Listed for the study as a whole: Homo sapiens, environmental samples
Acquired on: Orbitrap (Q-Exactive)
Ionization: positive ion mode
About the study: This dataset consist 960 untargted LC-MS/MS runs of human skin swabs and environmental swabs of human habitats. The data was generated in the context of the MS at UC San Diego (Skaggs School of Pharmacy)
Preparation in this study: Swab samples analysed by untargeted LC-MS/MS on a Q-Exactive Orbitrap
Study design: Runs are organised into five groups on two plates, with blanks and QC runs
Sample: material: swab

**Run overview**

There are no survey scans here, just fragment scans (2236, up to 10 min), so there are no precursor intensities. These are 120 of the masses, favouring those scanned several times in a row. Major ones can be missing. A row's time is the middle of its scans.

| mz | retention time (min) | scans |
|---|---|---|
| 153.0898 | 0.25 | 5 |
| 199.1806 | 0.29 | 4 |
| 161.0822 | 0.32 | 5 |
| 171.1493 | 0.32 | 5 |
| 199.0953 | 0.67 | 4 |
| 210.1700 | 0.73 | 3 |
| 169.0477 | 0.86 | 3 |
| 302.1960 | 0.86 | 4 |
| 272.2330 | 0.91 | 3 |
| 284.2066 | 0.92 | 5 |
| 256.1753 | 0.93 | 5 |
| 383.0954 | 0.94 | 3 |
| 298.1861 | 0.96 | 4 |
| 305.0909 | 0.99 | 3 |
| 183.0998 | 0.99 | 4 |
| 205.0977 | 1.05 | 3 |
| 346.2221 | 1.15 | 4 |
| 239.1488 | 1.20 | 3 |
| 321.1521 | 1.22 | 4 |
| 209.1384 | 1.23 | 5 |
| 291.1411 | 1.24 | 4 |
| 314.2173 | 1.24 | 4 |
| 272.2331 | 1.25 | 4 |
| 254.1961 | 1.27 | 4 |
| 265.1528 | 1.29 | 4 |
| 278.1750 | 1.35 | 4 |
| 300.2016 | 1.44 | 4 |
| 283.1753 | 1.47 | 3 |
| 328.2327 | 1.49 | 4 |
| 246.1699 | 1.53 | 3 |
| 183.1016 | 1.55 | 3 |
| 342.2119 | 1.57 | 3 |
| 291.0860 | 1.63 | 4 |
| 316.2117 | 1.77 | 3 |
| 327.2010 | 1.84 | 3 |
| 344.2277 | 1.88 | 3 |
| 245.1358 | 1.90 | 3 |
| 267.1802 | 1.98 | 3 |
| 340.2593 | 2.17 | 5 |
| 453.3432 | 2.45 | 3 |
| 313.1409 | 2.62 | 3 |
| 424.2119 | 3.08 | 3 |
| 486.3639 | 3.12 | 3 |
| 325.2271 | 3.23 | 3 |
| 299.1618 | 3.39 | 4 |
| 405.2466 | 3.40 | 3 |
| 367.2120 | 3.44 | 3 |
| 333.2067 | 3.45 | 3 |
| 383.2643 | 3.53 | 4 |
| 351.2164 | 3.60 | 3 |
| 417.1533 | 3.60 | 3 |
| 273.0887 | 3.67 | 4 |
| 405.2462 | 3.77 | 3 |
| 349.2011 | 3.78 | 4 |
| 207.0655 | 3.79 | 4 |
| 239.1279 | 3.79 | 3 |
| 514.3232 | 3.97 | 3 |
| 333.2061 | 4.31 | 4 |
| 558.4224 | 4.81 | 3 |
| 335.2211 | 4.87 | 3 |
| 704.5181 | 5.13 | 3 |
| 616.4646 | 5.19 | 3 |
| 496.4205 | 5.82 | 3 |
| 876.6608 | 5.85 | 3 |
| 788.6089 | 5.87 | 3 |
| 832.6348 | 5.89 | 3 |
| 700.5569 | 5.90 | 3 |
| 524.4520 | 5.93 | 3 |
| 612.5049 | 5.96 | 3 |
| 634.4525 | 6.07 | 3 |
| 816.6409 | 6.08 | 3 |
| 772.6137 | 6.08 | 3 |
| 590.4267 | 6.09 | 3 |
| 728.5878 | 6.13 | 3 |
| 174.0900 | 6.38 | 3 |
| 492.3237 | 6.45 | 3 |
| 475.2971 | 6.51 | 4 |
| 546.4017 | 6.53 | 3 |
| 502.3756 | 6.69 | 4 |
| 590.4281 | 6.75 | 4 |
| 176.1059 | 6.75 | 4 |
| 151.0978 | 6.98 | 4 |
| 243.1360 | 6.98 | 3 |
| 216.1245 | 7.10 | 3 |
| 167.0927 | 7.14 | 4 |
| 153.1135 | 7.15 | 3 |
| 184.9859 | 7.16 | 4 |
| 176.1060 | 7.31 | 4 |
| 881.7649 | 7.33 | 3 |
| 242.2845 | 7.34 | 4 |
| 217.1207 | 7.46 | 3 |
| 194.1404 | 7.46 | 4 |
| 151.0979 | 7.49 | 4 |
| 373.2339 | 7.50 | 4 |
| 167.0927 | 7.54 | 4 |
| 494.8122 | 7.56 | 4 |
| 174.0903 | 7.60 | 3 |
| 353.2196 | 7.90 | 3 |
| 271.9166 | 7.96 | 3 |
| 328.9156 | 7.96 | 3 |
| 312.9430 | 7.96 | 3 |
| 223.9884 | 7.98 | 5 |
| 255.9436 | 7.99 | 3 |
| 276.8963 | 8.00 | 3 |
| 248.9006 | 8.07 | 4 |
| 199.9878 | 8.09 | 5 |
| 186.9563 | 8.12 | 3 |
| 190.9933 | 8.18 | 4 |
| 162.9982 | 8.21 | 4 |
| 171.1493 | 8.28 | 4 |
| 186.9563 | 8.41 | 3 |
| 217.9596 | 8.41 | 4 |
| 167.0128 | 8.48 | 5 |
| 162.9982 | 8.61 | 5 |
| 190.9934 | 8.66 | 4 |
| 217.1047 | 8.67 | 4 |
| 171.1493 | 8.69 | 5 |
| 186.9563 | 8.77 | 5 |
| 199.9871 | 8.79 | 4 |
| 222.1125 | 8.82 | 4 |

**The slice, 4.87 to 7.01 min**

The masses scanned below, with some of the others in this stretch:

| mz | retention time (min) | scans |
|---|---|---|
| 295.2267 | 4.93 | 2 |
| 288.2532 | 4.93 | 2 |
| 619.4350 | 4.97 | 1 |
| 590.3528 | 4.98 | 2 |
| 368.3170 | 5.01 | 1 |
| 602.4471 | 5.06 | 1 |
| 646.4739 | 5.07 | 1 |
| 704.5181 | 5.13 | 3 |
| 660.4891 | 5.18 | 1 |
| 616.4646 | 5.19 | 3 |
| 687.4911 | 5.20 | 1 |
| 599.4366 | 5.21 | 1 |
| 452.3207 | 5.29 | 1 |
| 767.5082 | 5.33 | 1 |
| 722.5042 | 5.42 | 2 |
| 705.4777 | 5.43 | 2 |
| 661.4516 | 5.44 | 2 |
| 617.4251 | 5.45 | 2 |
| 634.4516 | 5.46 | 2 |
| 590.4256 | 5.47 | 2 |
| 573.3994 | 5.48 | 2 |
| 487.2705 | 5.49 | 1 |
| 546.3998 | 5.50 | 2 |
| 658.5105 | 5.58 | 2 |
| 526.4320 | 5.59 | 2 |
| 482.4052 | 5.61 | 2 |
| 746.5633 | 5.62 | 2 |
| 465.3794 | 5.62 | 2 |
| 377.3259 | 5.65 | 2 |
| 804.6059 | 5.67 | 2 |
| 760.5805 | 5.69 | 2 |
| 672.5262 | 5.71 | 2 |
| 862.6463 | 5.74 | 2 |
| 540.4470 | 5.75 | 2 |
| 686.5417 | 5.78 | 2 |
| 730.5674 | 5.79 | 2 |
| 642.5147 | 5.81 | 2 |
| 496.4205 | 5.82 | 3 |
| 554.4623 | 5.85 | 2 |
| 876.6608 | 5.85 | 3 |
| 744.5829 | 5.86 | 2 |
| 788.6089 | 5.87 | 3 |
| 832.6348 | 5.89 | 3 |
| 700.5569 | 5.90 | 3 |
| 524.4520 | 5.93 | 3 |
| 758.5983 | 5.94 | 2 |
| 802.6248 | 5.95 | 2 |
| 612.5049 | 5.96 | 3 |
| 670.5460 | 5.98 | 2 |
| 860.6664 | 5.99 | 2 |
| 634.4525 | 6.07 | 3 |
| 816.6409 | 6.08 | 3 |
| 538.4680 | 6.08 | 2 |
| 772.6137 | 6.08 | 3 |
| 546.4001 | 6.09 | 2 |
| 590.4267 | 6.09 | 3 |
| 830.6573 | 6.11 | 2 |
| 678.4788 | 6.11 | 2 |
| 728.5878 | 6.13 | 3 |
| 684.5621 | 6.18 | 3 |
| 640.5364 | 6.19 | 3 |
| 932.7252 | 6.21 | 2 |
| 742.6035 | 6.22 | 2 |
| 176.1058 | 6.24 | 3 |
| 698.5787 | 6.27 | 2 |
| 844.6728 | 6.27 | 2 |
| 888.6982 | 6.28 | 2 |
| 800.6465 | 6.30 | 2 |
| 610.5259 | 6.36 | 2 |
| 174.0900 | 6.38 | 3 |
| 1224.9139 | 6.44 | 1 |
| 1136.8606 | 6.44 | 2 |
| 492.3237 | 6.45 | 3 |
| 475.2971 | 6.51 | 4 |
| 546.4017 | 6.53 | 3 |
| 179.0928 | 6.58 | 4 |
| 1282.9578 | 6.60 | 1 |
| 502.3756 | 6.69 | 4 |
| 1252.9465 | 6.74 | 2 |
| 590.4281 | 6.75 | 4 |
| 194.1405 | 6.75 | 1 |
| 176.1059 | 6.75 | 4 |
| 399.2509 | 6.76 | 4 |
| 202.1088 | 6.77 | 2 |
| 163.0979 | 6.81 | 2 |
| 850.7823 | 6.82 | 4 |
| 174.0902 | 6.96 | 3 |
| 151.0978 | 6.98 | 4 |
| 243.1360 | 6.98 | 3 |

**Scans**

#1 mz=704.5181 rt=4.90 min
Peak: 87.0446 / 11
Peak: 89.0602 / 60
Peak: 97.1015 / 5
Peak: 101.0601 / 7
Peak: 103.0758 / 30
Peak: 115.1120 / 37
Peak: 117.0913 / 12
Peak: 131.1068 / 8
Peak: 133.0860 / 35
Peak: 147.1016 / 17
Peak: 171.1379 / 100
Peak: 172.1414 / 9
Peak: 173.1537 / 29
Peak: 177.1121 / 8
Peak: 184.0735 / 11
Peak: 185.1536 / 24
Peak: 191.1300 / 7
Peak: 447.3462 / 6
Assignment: By mass alone: 173.1537 C10H21O2+, 147.1016 C7H15O3+, 131.1068 C7H15O2+, 117.0913 C6H13O2+, 115.1120 C7H15O+, 103.0758 C5H11O2+, 101.0601 C5H9O2+, 97.1015 C7H13+, 89.0602 C4H9O2+, 87.0446 C4H7O2+.

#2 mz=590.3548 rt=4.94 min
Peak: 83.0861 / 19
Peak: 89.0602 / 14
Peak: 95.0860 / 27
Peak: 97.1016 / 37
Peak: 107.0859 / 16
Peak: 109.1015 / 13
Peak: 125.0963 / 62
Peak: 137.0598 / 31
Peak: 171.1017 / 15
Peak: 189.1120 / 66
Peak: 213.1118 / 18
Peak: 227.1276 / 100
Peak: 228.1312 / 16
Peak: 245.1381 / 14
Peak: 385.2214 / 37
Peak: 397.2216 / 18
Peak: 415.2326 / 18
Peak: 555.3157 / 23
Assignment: Ion formula probably C29H52NO11+.
Peak formulas, by exact mass: 83.0861: C6H11+ | 89.0602: C4H9O2+ | 95.0860: C7H11+ | 97.1016: C7H13+ | 107.0859: C8H11+ | 109.1015: C8H13+ | 125.0963: C8H13O+ | 137.0598: C8H9O2+ | 171.1017: C9H15O3+ | 189.1120: C9H17O4+ | 213.1118: C11H17O4+ | 227.1276: C12H19O4+ | 245.1381: C12H21O5+ | 385.2214: C20H33O7+ | 397.2216: C21H33O7+ | 415.2326: C21H35O8+ | 555.3157: C29H47O10+ (H2O + NH3 lost)

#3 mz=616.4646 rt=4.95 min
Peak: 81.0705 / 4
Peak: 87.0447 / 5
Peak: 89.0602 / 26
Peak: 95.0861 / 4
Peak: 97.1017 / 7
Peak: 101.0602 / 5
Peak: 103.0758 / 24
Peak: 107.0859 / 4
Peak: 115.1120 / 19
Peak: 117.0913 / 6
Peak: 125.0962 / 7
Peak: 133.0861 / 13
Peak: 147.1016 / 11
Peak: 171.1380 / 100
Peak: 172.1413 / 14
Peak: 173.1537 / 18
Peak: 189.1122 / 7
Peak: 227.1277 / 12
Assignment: Ion C30H66NO11+, likely [M+NH4]+ of C30H62O11; structure open. This scan alone may not settle the call. (p = 0.76).
Peak formulas, by exact mass: 87.0447: C4H7O2+ | 89.0602: C4H9O2+ | 95.0861: C7H11+ | 97.1017: C7H13+ | 101.0602: C5H9O2+ | 103.0758: C5H11O2+ | 107.0859: C8H11+ | 115.1120: C7H15O+ | 117.0913: C6H13O2+ | 125.0962: C8H13O+ | 147.1016: C7H15O3+ | 171.1380: C10H19O2+ | 173.1537: C10H21O2+ | 189.1122: C9H17O4+ | 227.1277: C12H19O4+
Candidates for C30H62O11 [M+NH4]+, with the chance of each: 0.25 CCCCCCCCCCOCCOCCOCCOCCOCCOCCOCCOCCOCCOCCO | 0.75 other

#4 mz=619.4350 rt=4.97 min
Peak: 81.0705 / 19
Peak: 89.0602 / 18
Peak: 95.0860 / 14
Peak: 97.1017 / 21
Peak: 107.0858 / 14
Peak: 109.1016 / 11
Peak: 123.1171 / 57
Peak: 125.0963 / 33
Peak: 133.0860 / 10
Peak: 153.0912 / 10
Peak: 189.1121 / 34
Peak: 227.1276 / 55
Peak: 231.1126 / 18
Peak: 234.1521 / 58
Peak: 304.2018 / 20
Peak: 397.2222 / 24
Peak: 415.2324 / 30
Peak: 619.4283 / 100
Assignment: By mass alone: 125.0963 C8H13O+, 123.1171 C9H15+, 109.1016 C8H13+, 107.0858 C8H11+, 97.1017 C7H13+, 95.0860 C7H11+, 89.0602 C4H9O2+, 81.0705 C6H9+.

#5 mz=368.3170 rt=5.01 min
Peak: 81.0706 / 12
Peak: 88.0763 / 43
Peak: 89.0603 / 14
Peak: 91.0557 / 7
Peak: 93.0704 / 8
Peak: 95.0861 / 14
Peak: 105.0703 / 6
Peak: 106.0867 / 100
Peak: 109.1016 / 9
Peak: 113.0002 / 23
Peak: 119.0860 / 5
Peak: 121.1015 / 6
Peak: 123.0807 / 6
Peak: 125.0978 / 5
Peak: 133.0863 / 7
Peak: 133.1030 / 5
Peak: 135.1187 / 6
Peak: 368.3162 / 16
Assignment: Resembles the [M+H]+ spectrum of FA 18:2 amide of threonine (m/z 382.2952); the precursor differs by +H2 -O. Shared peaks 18, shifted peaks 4. That gives C22H41NO3 ([M+H]+). The link is tentative.
Peak formulas, by exact mass: 81.0706: C6H9+ | 88.0763: C4H10NO+ | 93.0704: C7H9+ | 95.0861: C7H11+ | 105.0703: C8H9+ | 106.0867: C4H12NO2+ | 109.1016: C8H13+ | 119.0860: C9H11+ | 121.1015: C9H13+ | 368.3162: C22H42NO3+ (precursor)

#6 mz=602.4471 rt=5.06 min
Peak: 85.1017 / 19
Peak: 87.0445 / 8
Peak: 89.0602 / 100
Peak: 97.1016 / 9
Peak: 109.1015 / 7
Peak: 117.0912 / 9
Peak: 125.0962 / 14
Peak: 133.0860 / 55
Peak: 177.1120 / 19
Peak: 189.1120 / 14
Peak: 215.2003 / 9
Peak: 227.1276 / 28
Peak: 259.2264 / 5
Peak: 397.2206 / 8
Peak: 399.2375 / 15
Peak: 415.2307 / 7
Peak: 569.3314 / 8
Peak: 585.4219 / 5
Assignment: Ion C29H64NO11+, likely [M+NH4]+ of C29H60O11; structure open. (p = 0.99). Likely class: Organooxygen compounds.
Peak formulas, by exact mass: 85.1017: C6H13+ | 87.0445: C4H7O2+ | 89.0602: C4H9O2+ | 97.1016: C7H13+ | 109.1015: C8H13+ | 117.0912: C6H13O2+ | 125.0962: C8H13O+ | 177.1120: C8H17O4+ | 189.1120: C9H17O4+ | 215.2003: C13H27O2+ | 227.1276: C12H19O4+ | 259.2264: C15H31O3+ | 585.4219: C29H61O11+ (NH3 lost)
Candidates for C29H60O11 [M+NH4]+, with the chance of each: 0.49 CCCCCCCCCOCCOCCOCCOCCOCCOCCOCCOCCOCCOCCO | 0.51 other

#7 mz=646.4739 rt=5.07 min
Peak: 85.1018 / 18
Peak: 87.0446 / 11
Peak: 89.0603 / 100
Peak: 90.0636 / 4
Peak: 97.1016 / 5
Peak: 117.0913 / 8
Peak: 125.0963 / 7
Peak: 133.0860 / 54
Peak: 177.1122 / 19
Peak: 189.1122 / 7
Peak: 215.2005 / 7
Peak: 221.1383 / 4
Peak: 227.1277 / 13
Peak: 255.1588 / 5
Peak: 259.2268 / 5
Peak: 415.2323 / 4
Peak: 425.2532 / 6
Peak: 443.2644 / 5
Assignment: [M+NH4]+ of C31H64O12; a weak lead is CCCCCCCCCOCCOCCOCCOCCOCCOCCOCCOCCOCCOCCOCCO or something close to it. (p = 0.51).
Peak formulas, by exact mass: 85.1018: C6H13+ | 87.0446: C4H7O2+ | 89.0603: C4H9O2+ | 97.1016: C7H13+ | 117.0913: C6H13O2+ | 125.0963: C8H13O+ | 177.1122: C8H17O4+ | 189.1122: C9H17O4+ | 215.2005: C13H27O2+ | 227.1277: C12H19O4+ | 255.1588: C14H23O4+ | 259.2268: C15H31O3+
Candidates for C31H64O12 [M+NH4]+, with the chance of each: 0.36 CCCCCCCCCOCCOCCOCCOCCOCCOCCOCCOCCOCCOCCOCCO | 0.64 other

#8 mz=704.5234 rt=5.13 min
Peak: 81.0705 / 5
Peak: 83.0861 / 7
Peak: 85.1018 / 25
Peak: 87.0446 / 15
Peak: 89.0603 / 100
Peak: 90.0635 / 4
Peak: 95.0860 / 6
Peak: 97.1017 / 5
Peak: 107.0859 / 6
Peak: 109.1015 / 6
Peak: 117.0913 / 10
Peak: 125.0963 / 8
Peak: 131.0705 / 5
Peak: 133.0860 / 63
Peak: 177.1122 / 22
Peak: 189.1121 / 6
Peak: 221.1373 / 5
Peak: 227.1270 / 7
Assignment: By mass alone: 131.0705 C6H11O3+, 125.0963 C8H13O+, 117.0913 C6H13O2+, 109.1015 C8H13+, 107.0859 C8H11+, 97.1017 C7H13+, 95.0860 C7H11+, 89.0603 C4H9O2+, 87.0446 C4H7O2+, 85.1018 C6H13+, 83.0861 C6H11+, 81.0705 C6H9+.

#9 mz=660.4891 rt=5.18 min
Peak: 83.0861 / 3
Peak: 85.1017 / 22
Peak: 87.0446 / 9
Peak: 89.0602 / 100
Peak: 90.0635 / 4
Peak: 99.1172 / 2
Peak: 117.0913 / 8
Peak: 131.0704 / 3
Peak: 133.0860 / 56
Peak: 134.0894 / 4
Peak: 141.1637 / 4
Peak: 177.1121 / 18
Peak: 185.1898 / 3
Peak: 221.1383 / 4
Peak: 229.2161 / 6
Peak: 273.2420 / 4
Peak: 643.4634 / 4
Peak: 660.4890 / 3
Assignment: [M+NH4]+ of C32H66O12; a weak lead is CCCCCCCCCCOCCOCCOCCOCCOCCOCCOCCOCCOCCOCCOCCO or something close to it. (p = 0.59). Likely class: Organooxygen compounds.
Peak formulas, by exact mass: 85.1017: C6H13+ | 87.0446: C4H7O2+ | 89.0602: C4H9O2+ | 117.0913: C6H13O2+ | 177.1121: C8H17O4+ | 229.2161: C14H29O2+ | 660.4890: C32H70NO12+ (precursor)

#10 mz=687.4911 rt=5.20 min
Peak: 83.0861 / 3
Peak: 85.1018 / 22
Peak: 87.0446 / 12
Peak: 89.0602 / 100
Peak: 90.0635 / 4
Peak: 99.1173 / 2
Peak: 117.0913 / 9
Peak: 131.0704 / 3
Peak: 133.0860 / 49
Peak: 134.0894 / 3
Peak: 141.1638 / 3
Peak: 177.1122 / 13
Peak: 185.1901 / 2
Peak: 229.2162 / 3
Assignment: [M+H]+ of C34H70O13; a weak lead is CCCCCCCCCCOCCOCCOCCOCCOCCOCCOCCOCCOCCOCCOCCOCCO or something close to it. (p = 0.69).
Peak formulas, by exact mass: 85.1018: C6H13+ | 87.0446: C4H7O2+ | 89.0602: C4H9O2+ | 117.0913: C6H13O2+ | 177.1122: C8H17O4+

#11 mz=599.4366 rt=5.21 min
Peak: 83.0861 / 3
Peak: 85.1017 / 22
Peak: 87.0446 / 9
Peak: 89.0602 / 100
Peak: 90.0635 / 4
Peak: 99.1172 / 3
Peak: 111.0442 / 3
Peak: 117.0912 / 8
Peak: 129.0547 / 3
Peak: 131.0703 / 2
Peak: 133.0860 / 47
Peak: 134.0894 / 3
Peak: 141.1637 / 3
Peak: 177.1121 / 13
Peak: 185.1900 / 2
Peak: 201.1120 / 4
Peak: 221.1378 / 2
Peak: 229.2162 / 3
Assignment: This mass peaks at the same time as that of scan 3, and together they fit one molecule, C30H62O11, as [M+NH4]+ there and [M+H]+ here. [M+H]+ of C30H62O11; a weak lead is CCCCCCCCCCOCCOCCOCCOCCOCCOCCOCCOCCOCCOCCO or something close to it. (p = 0.58).
Peak formulas, by exact mass: 85.1017: C6H13+ | 87.0446: C4H7O2+ | 89.0602: C4H9O2+ | 117.0912: C6H13O2+ | 177.1121: C8H17O4+ | 201.1120: C10H17O4+

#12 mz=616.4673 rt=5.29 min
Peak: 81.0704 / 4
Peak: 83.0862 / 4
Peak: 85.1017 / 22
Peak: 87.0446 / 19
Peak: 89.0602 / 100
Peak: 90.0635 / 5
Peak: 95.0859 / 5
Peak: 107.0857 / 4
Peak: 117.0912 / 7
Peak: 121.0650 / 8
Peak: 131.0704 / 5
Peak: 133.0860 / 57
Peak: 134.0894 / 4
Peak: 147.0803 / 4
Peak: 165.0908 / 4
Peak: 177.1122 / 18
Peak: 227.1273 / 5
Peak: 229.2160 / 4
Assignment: Elutes with scan 11, and the two masses fit one molecule, C30H62O11, as [M+H]+ there and [M+NH4]+ here. Going by this scan only: By mass alone: 121.0650 C8H9O+, 117.0912 C6H13O2+, 89.0602 C4H9O2+, 87.0446 C4H7O2+, 85.1017 C6H13+.

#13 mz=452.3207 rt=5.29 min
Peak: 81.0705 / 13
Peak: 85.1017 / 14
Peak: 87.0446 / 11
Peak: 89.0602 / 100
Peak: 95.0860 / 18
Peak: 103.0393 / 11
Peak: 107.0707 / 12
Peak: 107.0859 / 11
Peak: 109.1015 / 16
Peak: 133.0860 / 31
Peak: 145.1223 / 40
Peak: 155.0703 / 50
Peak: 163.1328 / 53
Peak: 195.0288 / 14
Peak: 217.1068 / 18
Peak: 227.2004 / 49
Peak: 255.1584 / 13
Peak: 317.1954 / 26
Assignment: Tentative formulas, best first: C22H46NO8+, score 0.30. By mass alone: 163.1328 C8H19O3+, 155.0703 C8H11O3+, 145.1223 C8H17O2+, 109.1015 C8H13+, 107.0859 C8H11+, 107.0707 C4H11O3+, 103.0393 C4H7O3+, 95.0860 C7H11+, 89.0602 C4H9O2+, 87.0446 C4H7O2+, 85.1017 C6H13+, 81.0705 C6H9+.

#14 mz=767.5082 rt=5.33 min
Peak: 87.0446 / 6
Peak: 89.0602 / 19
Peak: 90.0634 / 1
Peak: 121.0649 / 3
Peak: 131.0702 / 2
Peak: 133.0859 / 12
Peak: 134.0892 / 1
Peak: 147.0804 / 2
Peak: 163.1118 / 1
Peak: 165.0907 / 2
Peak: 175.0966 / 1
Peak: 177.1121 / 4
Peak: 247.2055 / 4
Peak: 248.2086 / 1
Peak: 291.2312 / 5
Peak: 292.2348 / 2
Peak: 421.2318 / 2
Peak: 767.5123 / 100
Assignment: By mass alone: 163.1118 C11H15O+, 131.0702 C6H11O3+, 121.0649 C8H9O+, 89.0602 C4H9O2+, 87.0446 C4H7O2+.

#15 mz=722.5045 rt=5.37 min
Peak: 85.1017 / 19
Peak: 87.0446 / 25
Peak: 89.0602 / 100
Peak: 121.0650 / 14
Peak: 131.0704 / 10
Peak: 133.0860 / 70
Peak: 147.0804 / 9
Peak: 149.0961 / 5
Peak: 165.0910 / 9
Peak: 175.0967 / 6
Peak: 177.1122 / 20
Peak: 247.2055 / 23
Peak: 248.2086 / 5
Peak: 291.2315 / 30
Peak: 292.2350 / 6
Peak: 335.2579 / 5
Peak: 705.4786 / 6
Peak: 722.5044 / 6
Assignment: [M+NH4]+ of C37H68O12; a weak lead is CCCCCCCCCc1ccc(OCCOCCOCCOCCOCCOCCOCCOCCOCCOCCOCCO)cc1 or something close to it. (p = 0.52).
Peak formulas, by exact mass: 85.1017: C6H13+ | 87.0446: C4H7O2+ | 89.0602: C4H9O2+ | 121.0650: C8H9O+ | 131.0704: C6H11O3+ | 147.0804: C10H11O+ | 149.0961: C10H13O+ | 165.0910: C10H13O2+ | 175.0967: C8H15O4+ | 177.1122: C8H17O4+ | 247.2055: C17H27O+ | 291.2315: C19H31O2+ | 335.2579: C21H35O3+ | 705.4786: C37H69O12+ (NH3 lost) | 722.5044: C37H72NO12+ (precursor)
Candidates for C37H68O12 [M+NH4]+, with the chance of each: 0.37 CCCCCCCCCc1ccc(OCCOCCOCCOCCOCCOCCOCCOCCOCCOCCOCCO)cc1 | 0.11 CCCCCCC(C)(C)c1ccc(OCCOCCOCCOCCOCCOCCOCCOCCOCCOCCOCCO)cc1 | 0.06 CCC(C)CCC(CC)c1ccc(OCCOCCOCCOCCOCCOCCOCCOCCOCCOCCOCCO)cc1 | 0.46 other

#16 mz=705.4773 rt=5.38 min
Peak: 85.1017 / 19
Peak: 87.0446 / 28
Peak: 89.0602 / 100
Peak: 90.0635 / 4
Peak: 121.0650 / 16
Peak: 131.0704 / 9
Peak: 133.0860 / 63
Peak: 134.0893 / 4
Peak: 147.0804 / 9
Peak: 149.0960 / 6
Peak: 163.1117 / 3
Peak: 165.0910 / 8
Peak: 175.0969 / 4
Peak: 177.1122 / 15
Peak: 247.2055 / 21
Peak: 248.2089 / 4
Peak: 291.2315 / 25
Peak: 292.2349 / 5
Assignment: Comes out with scan 15, and together they fit one molecule, C37H68O12, as [M+NH4]+ there and [M+H]+ here. [M+H]+ of C37H68O12; a weak lead is CCCCCCCCCc1ccc(OCCOCCOCCOCCOCCOCCOCCOCCOCCOCCOCCO)cc1 or something close to it. (p = 0.52). Likely class: Phenol ethers.
Peak formulas, by exact mass: 85.1017: C6H13+ | 87.0446: C4H7O2+ | 89.0602: C4H9O2+ | 121.0650: C8H9O+ | 131.0704: C6H11O3+ | 147.0804: C10H11O+ | 149.0960: C10H13O+ | 165.0910: C10H13O2+ | 175.0969: C8H15O4+ | 177.1122: C8H17O4+ | 247.2055: C17H27O+ | 291.2315: C19H31O2+
Candidates for C37H68O12 [M+H]+, with the chance of each: 0.38 CCCCCCCCCc1ccc(OCCOCCOCCOCCOCCOCCOCCOCCOCCOCCOCCO)cc1 | 0.04 CCCCCCC(C)(C)c1ccc(OCCOCCOCCOCCOCCOCCOCCOCCOCCOCCOCCO)cc1 | 0.03 CCC(C)CCC(CC)c1ccc(OCCOCCOCCOCCOCCOCCOCCOCCOCCOCCOCCO)cc1 | 0.55 other

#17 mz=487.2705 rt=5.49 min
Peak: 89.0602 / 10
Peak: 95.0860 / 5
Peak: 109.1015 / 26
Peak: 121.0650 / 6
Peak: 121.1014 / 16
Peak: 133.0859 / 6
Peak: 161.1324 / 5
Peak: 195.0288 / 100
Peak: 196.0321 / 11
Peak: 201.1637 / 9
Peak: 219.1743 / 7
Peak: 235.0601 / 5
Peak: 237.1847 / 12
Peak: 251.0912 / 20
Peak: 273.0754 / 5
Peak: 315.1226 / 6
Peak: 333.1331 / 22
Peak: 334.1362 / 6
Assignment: [M+H]+ of C28H38O7; a weak lead is Macrocarpal N, CC(=O)CCC1C(C2C(=O)CCC2(C)C(CC(C)C)c2c(O)c(C=O)c(O)c(C=O)c2O)C1(C)C or something close to it. (p = 0.50). Likely class: Prenol lipids.
Peak formulas, by exact mass: 95.0860: C7H11+ | 109.1015: C8H13+ | 121.0650: C8H9O+ | 121.1014: C9H13+ | 161.1324: C12H17+ | 195.0288: C9H7O5+ | 201.1637: C15H21+ | 219.1743: C15H23O+ | 235.0601: C12H11O5+ | 237.1847: C15H25O2+ | 251.0912: C13H15O5+ | 273.0754: C15H13O5+ | 315.1226: C18H19O5+ | 333.1331: C18H21O6+
Candidates for C28H38O7 [M+H]+, with the chance of each: 0.27 Macrocarpal N, CC(=O)CCC1C(C2C(=O)CCC2(C)C(CC(C)C)c2c(O)c(C=O)c(O)c(C=O)c2O)C1(C)C | 0.73 other

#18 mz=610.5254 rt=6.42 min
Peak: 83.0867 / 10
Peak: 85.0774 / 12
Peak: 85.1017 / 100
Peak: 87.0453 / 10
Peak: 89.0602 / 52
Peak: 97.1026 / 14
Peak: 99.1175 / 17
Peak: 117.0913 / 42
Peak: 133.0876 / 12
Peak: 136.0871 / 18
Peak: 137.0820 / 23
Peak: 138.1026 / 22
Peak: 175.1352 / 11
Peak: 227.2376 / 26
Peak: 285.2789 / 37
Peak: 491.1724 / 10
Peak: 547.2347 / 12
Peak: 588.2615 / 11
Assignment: Ion C33H72NO8+, likely [M+NH4]+ of C33H68O8; structure open. This scan alone may not settle the call. (p = 0.88).
Peak formulas, by exact mass: 85.1017: C6H13+ | 99.1175: C7H15+ | 117.0913: C6H13O2+ | 137.0820: C5H13O4+ | 175.1352: C12H17N+• | 227.2376: C15H31O+ | 285.2789: C18H37O2+
Candidates for C33H68O8 [M+NH4]+, with the chance of each: 0.16 CCCCCCCCCCCCOCC(C)OCC(C)OCC(C)OCC(C)OCC(C)OCC(C)OCC(C)O (in silico) | 0.84 other

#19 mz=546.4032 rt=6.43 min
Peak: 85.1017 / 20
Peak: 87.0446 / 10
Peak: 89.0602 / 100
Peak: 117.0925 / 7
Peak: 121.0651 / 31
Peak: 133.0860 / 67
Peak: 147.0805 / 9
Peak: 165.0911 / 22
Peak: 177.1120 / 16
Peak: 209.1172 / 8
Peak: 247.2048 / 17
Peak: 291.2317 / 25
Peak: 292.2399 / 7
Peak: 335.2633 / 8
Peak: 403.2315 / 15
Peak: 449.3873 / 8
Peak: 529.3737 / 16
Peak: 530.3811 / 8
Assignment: [M+NH4]+ of C29H52O8; a weak lead is CCCCCCCCCc1ccc(OCCOCCOCCOCCOCCOCCOCCO)cc1 or something close to it. (p = 0.52).
Peak formulas, by exact mass: 85.1017: C6H13+ | 87.0446: C4H7O2+ | 121.0651: C8H9O+ | 147.0805: C10H11O+ | 165.0911: C10H13O2+ | 209.1172: C12H17O3+ | 291.2317: C19H31O2+ | 529.3737: C29H53O8+ (NH3 lost)
Candidates for C29H52O8 [M+NH4]+, with the chance of each: 0.22 CCCCCCCCCc1ccc(OCCOCCOCCOCCOCCOCCOCCO)cc1 | 0.18 CCCCCCC(C)(C)c1ccc(OCCOCCOCCOCCOCCOCCOCCO)cc1 | 0.60 other

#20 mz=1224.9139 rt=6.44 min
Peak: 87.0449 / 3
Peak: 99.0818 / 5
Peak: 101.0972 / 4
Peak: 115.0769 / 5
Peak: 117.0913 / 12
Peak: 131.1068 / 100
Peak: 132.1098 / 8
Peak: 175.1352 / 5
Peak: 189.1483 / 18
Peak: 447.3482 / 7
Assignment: By mass alone: 131.1068 C7H15O2+, 117.0913 C6H13O2+.

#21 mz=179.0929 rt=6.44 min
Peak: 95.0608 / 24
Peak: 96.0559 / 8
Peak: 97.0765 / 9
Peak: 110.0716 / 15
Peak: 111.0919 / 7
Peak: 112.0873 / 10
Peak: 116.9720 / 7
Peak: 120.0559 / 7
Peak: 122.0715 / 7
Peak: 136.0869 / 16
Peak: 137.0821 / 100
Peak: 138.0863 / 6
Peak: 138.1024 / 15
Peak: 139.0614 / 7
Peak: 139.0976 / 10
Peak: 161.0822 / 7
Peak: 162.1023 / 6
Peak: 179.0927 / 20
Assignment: Ion C8H11N4O+, likely [M+H]+ of C8H10N4O; structure open. (p = 0.84).
Peak formulas, by exact mass: 95.0608: C5H7N2+ (C3H4N2O lost) | 96.0559: C4H6N3+ (C4H5NO lost) | 97.0765: C5H9N2+ (C3H2N2O lost) | 110.0716: C5H8N3+ (C3H3NO lost) | 111.0919: C6H11N2+ (C2N2O lost) | 112.0873: C5H10N3+ (C3HNO lost) | 120.0559: C6H6N3+ (C2H5NO lost) | 122.0715: C6H8N3+ (C2H3NO lost) | 136.0869: C7H10N3+ (HNCO lost) | 137.0821: C6H9N4+ (C2H2O lost) | 139.0614: C5H7N4O+ (C3H4 lost) | 161.0822: C8H9N4+ (H2O lost) | 179.0927: C8H11N4O+ (precursor)

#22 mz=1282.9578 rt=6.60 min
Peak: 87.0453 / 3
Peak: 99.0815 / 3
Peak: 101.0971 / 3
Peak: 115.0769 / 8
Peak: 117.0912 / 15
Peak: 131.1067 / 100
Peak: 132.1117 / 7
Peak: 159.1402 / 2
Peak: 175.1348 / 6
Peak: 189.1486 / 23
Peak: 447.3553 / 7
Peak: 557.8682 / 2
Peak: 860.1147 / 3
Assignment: By mass alone: 131.1067 C7H15O2+, 117.0912 C6H13O2+.

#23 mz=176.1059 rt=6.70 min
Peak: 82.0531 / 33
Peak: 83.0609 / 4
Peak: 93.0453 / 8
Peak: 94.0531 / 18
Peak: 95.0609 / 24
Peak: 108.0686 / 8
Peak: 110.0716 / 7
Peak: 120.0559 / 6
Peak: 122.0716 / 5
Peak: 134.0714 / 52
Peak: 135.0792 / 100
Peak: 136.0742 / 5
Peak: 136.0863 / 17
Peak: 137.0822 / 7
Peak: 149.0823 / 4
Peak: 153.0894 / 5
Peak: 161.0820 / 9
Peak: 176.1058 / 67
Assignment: By mass alone: 137.0822 C6H9N4+, 134.0714 C7H8N3+, 122.0716 C6H8N3+, 120.0559 C6H6N3+, 110.0716 C5H8N3+.

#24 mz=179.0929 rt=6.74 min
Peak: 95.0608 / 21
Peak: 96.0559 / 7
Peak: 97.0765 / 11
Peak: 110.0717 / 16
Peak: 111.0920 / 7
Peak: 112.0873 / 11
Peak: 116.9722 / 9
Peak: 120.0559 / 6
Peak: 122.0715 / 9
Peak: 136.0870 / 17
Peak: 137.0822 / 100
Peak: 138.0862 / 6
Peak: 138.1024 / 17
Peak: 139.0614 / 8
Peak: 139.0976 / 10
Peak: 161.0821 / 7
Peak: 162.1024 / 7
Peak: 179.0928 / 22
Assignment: Ion C8H11N4O+, likely [M+H]+ of C8H10N4O; structure open. (p = 0.84).
Peak formulas, by exact mass: 95.0608: C5H7N2+ (C3H4N2O lost) | 96.0559: C4H6N3+ (C4H5NO lost) | 97.0765: C5H9N2+ (C3H2N2O lost) | 110.0717: C5H8N3+ (C3H3NO lost) | 111.0920: C6H11N2+ (C2N2O lost) | 112.0873: C5H10N3+ (C3HNO lost) | 120.0559: C6H6N3+ (C2H5NO lost) | 122.0715: C6H8N3+ (C2H3NO lost) | 136.0870: C7H10N3+ (HNCO lost) | 137.0822: C6H9N4+ (C2H2O lost) | 139.0614: C5H7N4O+ (C3H4 lost) | 161.0821: C8H9N4+ (H2O lost) | 179.0928: C8H11N4O+ (precursor)

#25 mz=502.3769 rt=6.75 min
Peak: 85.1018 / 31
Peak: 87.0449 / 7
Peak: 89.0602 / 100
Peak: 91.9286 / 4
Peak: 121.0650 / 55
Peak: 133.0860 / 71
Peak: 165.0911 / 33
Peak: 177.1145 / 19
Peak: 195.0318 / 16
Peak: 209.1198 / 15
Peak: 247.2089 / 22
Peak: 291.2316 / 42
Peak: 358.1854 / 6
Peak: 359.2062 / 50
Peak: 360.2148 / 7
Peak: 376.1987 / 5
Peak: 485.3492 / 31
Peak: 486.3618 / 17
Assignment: Ion C27H52NO7+, likely [M+NH4]+ of C27H48O7; structure open. (p = 0.97).
Peak formulas, by exact mass: 85.1018: C6H13+ | 87.0449: C4H7O2+ | 121.0650: C8H9O+ | 165.0911: C10H13O2+ | 209.1198: C15H15N+• | 359.2062: C18H31O7+ | 485.3492: C27H49O7+ (NH3 lost)
Candidates for C27H48O7 [M+NH4]+, with the chance of each: 0.21 CCCCCCC(C)(C)c1ccc(OCCOCCOCCOCCOCCOCCO)cc1 | 0.14 CCCCCCCCCc1ccc(OCCOCCOCCOCCOCCOCCO)cc1 | 0.65 other

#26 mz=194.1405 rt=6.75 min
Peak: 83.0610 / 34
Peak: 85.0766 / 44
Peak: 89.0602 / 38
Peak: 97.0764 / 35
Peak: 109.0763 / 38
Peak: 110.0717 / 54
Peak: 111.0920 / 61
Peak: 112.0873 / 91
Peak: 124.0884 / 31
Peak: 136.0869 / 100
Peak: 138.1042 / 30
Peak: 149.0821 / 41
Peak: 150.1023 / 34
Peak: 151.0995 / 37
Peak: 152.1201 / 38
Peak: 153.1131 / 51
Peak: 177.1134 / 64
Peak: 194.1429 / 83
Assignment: Tentative formulas, best first: C9H16N5+, score 0.77. Under C9H16N5+: assigned product ions: 153.1131 C7H13N4+, 150.1023 C8H12N3+, 149.0821 C7H9N4+, 136.0869 C7H10N3+, 112.0873 C5H10N3+, 111.0920 C6H11N2+, 110.0717 C5H8N3+, 109.0763 C6H9N2+, 97.0764 C5H9N2+, 85.0766 C4H9N2+, 83.0610 C4H7N2+. Neutral losses: NH3 to 177.1134, C2H7N to 149.0821.

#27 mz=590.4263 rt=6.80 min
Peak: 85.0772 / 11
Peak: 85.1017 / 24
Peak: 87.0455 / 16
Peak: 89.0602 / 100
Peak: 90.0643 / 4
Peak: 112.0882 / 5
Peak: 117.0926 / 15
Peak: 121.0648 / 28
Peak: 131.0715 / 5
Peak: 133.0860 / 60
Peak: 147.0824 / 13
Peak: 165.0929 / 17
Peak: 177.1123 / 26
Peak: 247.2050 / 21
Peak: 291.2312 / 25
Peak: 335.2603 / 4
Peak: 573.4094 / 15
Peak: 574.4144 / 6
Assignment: [M+NH4]+ of C31H56O9; a weak lead is CCCCCCCCCc1ccc(OCCOCCOCCOCCOCCOCCOCCOCCO)cc1 or something close to it. (p = 0.52). Likely class: Phenol ethers.
Peak formulas, by exact mass: 85.1017: C6H13+ | 121.0648: C8H9O+ | 247.2050: C17H27O+ | 291.2312: C19H31O2+
Candidates for C31H56O9 [M+NH4]+, with the chance of each: 0.30 CCCCCCCCCc1ccc(OCCOCCOCCOCCOCCOCCOCCOCCO)cc1 | 0.20 CCCCCCC(C)(C)c1ccc(OCCOCCOCCOCCOCCOCCOCCOCCO)cc1 | 0.50 other

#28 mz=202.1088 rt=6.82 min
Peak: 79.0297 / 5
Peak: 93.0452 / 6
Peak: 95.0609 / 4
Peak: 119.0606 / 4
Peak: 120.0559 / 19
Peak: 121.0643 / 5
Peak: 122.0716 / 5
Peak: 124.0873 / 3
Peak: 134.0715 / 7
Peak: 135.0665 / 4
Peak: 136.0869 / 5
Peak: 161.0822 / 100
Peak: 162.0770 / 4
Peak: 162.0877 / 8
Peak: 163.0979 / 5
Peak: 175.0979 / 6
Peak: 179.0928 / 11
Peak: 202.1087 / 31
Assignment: Composition C10H12N5+; not identified further. (p = 0.99).
Peak formulas, by exact mass: 79.0297: C4H3N2+ | 93.0452: C5H5N2+ | 95.0609: C5H7N2+ | 120.0559: C6H6N3+ (C4H6N2 lost) | 122.0716: C6H8N3+ (C4H4N2 lost) | 134.0715: C7H8N3+ (C3H4N2 lost) | 135.0665: C6H7N4+ (C4H5N lost) | 136.0869: C7H10N3+ (C3H2N2 lost) | 161.0822: C8H9N4+ (C2H3N lost) | 163.0979: C8H11N4+ (C2HN lost) | 175.0979: C9H11N4+ (HCN lost) | 202.1087: C10H12N5+ (precursor)

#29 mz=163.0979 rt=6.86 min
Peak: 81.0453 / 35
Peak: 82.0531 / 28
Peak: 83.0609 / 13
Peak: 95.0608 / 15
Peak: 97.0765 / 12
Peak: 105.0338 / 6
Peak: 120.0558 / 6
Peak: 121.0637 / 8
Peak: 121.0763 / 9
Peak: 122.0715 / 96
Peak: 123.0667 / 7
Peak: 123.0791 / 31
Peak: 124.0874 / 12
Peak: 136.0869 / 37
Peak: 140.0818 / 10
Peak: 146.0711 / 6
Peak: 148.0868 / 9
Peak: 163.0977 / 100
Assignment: Composition C8H11N4+; not identified further. (p = 1.00).
Peak formulas, by exact mass: 81.0453: C4H5N2+ (C4H6N2 lost) | 83.0609: C4H7N2+ (C4H4N2 lost) | 95.0608: C5H7N2+ (C3H4N2 lost) | 97.0765: C5H9N2+ (C3H2N2 lost) | 120.0558: C6H6N3+ (C2H5N lost) | 121.0763: C7H9N2+ (CH2N2 lost) | 122.0715: C6H8N3+ (C2H3N lost) | 123.0667: C5H7N4+ (C3H4 lost) | 123.0791: C6H9N3+• | 124.0874: C6H10N3+ (C2HN lost) | 136.0869: C7H10N3+ (HCN lost) | 146.0711: C8H8N3+ (NH3 lost) | 163.0977: C8H11N4+ (precursor)

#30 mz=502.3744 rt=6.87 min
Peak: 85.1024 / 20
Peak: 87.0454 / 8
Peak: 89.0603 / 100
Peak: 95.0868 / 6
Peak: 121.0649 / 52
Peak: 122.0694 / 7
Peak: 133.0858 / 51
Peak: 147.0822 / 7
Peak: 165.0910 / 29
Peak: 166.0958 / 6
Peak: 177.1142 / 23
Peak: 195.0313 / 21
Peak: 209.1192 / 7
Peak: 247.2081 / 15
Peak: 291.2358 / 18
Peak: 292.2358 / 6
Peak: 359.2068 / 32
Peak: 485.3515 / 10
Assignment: Composition C27H52NO7+; not identified further. (p = 1.00).
Peak formulas, by exact mass: 121.0649: C8H9O+ | 165.0910: C10H13O2+ | 359.2068: C18H31O7+

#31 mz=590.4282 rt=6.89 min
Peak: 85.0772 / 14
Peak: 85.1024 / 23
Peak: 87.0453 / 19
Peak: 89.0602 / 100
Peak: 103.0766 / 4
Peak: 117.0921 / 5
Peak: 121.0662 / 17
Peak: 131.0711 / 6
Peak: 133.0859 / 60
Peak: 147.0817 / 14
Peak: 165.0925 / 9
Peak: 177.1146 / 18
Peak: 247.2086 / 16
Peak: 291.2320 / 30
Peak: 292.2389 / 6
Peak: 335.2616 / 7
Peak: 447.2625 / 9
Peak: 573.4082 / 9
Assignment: By mass alone: 131.0711 C6H11O3+, 89.0602 C4H9O2+.

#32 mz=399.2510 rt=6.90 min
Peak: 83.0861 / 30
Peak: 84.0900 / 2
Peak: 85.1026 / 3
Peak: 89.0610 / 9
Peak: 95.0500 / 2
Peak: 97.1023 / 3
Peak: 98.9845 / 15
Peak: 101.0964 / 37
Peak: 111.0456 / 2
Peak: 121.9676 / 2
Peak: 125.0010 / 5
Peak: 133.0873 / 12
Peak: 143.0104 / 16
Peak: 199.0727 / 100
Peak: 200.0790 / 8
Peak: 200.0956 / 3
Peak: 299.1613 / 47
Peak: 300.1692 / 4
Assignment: C18H39O7P, [M+H]+: Tri(butoxyethyl)phosphate or an isomer (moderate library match). C(C)CCOCCOP(=O)(OCCOCCCC)OCCOCCCC.
Peak formulas, by exact mass: 83.0861: C6H11+ | 98.9845: H4O4P+ | 101.0964: C6H13O+ | 125.0010: C2H6O4P+ | 143.0104: C2H8O5P+ | 199.0727: C6H16O5P+ | 299.1613: C12H28O6P+

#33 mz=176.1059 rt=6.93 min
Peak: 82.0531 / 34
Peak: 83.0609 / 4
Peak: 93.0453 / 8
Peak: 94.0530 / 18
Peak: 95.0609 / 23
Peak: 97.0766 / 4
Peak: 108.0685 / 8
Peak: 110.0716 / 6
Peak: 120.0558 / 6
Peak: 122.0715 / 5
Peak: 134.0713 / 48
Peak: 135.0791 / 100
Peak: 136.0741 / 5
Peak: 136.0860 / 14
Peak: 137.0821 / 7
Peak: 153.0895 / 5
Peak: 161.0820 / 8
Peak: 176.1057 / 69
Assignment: By mass alone: 137.0821 C6H9N4+, 134.0713 C7H8N3+, 120.0558 C6H6N3+, 110.0716 C5H8N3+.

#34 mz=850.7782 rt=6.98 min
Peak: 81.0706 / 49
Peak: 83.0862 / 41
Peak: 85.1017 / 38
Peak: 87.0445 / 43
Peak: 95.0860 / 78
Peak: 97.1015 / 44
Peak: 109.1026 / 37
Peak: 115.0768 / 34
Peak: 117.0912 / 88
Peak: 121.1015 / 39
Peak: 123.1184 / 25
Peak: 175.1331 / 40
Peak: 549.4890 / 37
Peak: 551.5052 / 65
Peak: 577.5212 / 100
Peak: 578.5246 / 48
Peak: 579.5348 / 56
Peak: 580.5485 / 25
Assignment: Ion formula probably C53H102NO6+.

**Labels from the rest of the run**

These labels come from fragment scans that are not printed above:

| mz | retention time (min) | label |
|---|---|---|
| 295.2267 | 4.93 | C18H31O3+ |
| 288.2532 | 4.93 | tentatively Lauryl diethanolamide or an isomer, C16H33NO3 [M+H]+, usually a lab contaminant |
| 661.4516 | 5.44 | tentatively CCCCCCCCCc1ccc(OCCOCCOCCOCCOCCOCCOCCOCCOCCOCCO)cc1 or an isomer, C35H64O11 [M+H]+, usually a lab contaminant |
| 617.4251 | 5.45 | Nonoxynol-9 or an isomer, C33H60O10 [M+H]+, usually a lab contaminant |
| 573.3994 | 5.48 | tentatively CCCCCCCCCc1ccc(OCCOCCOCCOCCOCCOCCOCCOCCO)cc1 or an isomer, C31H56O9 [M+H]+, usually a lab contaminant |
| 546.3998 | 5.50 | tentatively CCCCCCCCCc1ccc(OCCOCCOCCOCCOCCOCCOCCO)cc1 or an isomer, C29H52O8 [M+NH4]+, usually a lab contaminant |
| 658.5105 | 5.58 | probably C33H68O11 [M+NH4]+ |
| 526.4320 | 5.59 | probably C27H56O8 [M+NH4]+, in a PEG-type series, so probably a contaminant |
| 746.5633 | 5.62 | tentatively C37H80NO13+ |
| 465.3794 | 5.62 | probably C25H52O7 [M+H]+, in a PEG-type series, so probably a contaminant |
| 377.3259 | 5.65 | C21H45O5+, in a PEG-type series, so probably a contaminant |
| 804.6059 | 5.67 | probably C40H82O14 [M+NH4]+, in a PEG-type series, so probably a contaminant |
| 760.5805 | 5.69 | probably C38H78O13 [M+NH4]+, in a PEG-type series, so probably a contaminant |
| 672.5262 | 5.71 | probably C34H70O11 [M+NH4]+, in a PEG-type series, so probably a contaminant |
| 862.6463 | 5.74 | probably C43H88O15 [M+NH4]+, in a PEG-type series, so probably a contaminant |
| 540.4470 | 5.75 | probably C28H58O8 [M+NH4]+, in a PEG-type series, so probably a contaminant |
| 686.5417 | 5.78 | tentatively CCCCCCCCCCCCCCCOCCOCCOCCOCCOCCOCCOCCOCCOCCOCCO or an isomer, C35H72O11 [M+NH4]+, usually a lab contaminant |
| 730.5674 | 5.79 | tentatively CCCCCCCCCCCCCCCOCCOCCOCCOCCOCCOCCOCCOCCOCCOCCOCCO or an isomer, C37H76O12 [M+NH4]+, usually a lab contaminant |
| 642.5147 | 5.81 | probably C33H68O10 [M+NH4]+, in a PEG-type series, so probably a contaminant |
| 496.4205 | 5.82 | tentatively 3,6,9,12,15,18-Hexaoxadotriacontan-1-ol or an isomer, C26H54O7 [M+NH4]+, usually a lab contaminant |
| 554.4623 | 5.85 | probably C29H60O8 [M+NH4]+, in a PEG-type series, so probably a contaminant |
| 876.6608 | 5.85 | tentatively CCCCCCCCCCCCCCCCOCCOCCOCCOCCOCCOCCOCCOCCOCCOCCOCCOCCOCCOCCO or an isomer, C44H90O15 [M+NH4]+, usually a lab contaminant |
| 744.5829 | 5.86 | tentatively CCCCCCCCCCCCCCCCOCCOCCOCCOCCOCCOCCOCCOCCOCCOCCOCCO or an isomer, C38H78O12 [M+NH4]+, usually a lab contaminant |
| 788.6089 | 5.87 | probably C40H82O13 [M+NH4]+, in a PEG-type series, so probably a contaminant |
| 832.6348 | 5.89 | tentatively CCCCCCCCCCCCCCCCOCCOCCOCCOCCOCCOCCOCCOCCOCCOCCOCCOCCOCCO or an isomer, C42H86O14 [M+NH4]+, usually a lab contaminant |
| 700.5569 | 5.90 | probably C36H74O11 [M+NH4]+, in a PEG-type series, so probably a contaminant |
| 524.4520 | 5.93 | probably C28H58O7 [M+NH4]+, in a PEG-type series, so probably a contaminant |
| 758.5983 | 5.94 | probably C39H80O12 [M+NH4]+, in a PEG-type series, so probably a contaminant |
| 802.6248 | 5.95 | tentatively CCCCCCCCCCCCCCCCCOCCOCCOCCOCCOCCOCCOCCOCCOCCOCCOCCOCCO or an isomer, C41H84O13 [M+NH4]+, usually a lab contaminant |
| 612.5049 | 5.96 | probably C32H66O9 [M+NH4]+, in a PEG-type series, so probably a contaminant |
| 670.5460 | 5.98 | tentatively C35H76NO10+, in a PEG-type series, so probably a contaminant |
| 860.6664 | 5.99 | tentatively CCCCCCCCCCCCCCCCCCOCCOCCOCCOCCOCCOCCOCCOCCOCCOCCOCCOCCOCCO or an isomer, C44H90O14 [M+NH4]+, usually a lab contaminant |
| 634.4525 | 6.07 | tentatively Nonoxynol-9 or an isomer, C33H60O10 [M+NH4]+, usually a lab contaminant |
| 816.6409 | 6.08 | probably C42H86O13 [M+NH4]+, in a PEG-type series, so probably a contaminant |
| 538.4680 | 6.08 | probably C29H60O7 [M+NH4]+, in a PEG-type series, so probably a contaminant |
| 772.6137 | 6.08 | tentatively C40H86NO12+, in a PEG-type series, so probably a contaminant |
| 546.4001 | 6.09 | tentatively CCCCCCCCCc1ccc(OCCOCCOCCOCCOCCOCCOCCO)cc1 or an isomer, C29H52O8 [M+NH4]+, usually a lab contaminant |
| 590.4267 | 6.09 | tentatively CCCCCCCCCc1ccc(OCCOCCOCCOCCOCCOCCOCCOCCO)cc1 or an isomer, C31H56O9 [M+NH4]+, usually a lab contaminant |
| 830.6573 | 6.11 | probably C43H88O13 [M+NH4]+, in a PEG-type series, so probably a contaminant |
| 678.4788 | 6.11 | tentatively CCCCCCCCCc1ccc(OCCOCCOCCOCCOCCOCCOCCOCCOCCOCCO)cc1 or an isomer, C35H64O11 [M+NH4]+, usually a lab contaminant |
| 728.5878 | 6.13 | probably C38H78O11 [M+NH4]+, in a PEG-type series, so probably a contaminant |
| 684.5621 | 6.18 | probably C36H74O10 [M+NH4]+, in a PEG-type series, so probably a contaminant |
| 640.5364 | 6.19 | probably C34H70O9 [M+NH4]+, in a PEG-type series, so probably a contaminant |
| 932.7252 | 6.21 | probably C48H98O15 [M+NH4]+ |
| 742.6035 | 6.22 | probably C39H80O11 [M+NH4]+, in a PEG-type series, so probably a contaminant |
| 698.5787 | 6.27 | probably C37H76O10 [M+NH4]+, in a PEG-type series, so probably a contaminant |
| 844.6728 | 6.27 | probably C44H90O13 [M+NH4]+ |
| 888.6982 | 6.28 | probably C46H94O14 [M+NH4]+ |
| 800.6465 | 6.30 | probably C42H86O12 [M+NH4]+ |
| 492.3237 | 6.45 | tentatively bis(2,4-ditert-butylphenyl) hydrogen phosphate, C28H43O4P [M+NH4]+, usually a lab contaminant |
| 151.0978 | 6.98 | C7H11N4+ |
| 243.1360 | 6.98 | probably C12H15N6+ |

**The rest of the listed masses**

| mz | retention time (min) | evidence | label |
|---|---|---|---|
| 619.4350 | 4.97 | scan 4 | unknown |
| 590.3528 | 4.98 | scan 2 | tentatively C29H52NO11+ |
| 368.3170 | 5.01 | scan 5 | probably C22H41NO3 [M+H]+ |
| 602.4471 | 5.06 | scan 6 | probably C29H60O11 [M+NH4]+, in a PEG-type series, so probably a contaminant |
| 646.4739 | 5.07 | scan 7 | tentatively CCCCCCCCCOCCOCCOCCOCCOCCOCCOCCOCCOCCOCCOCCO or an isomer, C31H64O12 [M+NH4]+, usually a lab contaminant |
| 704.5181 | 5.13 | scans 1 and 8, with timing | probably [M+NH4]+ of the molecule that gives 687.4911 (C34H70O13), usually a lab contaminant |
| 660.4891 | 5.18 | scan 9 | tentatively CCCCCCCCCCOCCOCCOCCOCCOCCOCCOCCOCCOCCOCCOCCO or an isomer, C32H66O12 [M+NH4]+, usually a lab contaminant |
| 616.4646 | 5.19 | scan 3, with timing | probably [M+NH4]+ of the molecule that gives 599.4366 (tentatively CCCCCCCCCCOCCOCCOCCOCCOCCOCCOCCOCCOCCOCCO or an isomer), usually a lab contaminant |
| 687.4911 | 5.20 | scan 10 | tentatively CCCCCCCCCCOCCOCCOCCOCCOCCOCCOCCOCCOCCOCCOCCOCCO or an isomer, C34H70O13 [M+H]+, usually a lab contaminant |
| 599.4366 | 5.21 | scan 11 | tentatively CCCCCCCCCCOCCOCCOCCOCCOCCOCCOCCOCCOCCOCCO or an isomer, C30H62O11 [M+H]+, usually a lab contaminant |
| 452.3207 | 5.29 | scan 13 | unknown |
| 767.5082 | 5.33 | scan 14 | unknown |
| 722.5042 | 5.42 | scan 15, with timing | probably [M+NH4]+ of the molecule that gives 705.4777 (C37H68O12), usually a lab contaminant |
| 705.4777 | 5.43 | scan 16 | tentatively CCCCCCCCCc1ccc(OCCOCCOCCOCCOCCOCCOCCOCCOCCOCCOCCO)cc1 or an isomer, C37H68O12 [M+H]+, usually a lab contaminant |
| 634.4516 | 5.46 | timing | probably [M+NH4]+ of the molecule that gives 617.4251 (Nonoxynol-9 or an isomer), usually a lab contaminant |
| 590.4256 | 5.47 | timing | probably [M+NH4]+ of the molecule that gives 573.3994 (tentatively CCCCCCCCCc1ccc(OCCOCCOCCOCCOCCOCCOCCOCCO)cc1 or an isomer), usually a lab contaminant |
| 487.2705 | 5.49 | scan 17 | tentatively Macrocarpal N or an isomer, C28H38O7 [M+H]+ |
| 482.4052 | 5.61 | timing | probably [M+NH4]+ of the molecule that gives 465.3794 (C25H52O7), in a PEG-type series, so probably a contaminant |
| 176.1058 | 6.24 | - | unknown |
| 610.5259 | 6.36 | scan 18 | probably C33H68O8 [M+NH4]+, in a PEG-type series, so probably a contaminant |
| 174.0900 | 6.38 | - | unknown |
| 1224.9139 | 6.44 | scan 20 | unknown |
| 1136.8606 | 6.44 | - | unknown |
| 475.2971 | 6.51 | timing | probably [M+H]+ of the molecule that gives 492.3237 (C28H43O4P), usually a lab contaminant |
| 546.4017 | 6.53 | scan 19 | tentatively CCCCCCCCCc1ccc(OCCOCCOCCOCCOCCOCCOCCO)cc1 or an isomer, C29H52O8 [M+NH4]+, usually a lab contaminant |
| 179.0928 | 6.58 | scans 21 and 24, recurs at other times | probably C8H10N4O [M+H]+ (perhaps background, or a peak's tail) |
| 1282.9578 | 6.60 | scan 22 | unknown |
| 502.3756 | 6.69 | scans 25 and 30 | probably C27H48O7 [M+NH4]+ |
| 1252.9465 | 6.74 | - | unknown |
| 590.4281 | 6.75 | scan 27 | tentatively CCCCCCCCCc1ccc(OCCOCCOCCOCCOCCOCCOCCOCCO)cc1 or an isomer, C31H56O9 [M+NH4]+, usually a lab contaminant |
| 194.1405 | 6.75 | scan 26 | unknown |
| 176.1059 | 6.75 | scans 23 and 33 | unknown |
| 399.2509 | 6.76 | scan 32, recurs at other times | tentatively Tri(butoxyethyl)phosphate or an isomer, C18H39O7P [M+H]+, usually a lab contaminant (perhaps background, or a peak's tail) |
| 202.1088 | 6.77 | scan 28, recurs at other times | C10H12N5+ (perhaps background, or a peak's tail) |
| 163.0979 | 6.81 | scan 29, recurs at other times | C8H11N4+ (perhaps background, or a peak's tail) |
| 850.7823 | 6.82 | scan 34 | perhaps an isotope peak of C53H102NO6+ |
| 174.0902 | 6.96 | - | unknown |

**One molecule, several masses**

- At 5.20 min, 2 masses probably come from one molecule, tentatively CCCCCCCCCCOCCOCCOCCOCCOCCOCCOCCOCCOCCOCCOCCOCCO or an isomer (C34H70O13), usually a lab contaminant: 687.4911 [M+H]+ and 704.5181 [M+NH4]+.
- At 5.21 min, 2 masses probably come from one molecule, tentatively CCCCCCCCCCOCCOCCOCCOCCOCCOCCOCCOCCOCCOCCO or an isomer (C30H62O11), usually a lab contaminant: 599.4366 [M+H]+ and 616.4646 [M+NH4]+.
- At 5.43 min, 2 masses probably come from one molecule, tentatively CCCCCCCCCc1ccc(OCCOCCOCCOCCOCCOCCOCCOCCOCCOCCOCCO)cc1 or an isomer (C37H68O12), usually a lab contaminant: 705.4777 [M+H]+ and 722.5042 [M+NH4]+.
- At 5.45 min, 2 masses probably come from one molecule, Nonoxynol-9 or an isomer (C33H60O10), usually a lab contaminant: 617.4251 [M+H]+ and 634.4516 [M+NH4]+.
- At 5.48 min, 2 masses probably come from one molecule, tentatively CCCCCCCCCc1ccc(OCCOCCOCCOCCOCCOCCOCCOCCO)cc1 or an isomer (C31H56O9), usually a lab contaminant: 573.3994 [M+H]+ and 590.4256 [M+NH4]+.
- At 5.62 min, 2 masses probably come from one molecule, C25H52O7, in a PEG-type series, so probably a contaminant: 465.3794 [M+H]+ and 482.4052 [M+NH4]+.
- At 6.45 min, 2 masses probably come from one molecule, tentatively bis(2,4-ditert-butylphenyl) hydrogen phosphate (C28H43O4P), usually a lab contaminant: 492.3237 [M+NH4]+ and 475.2971 [M+H]+.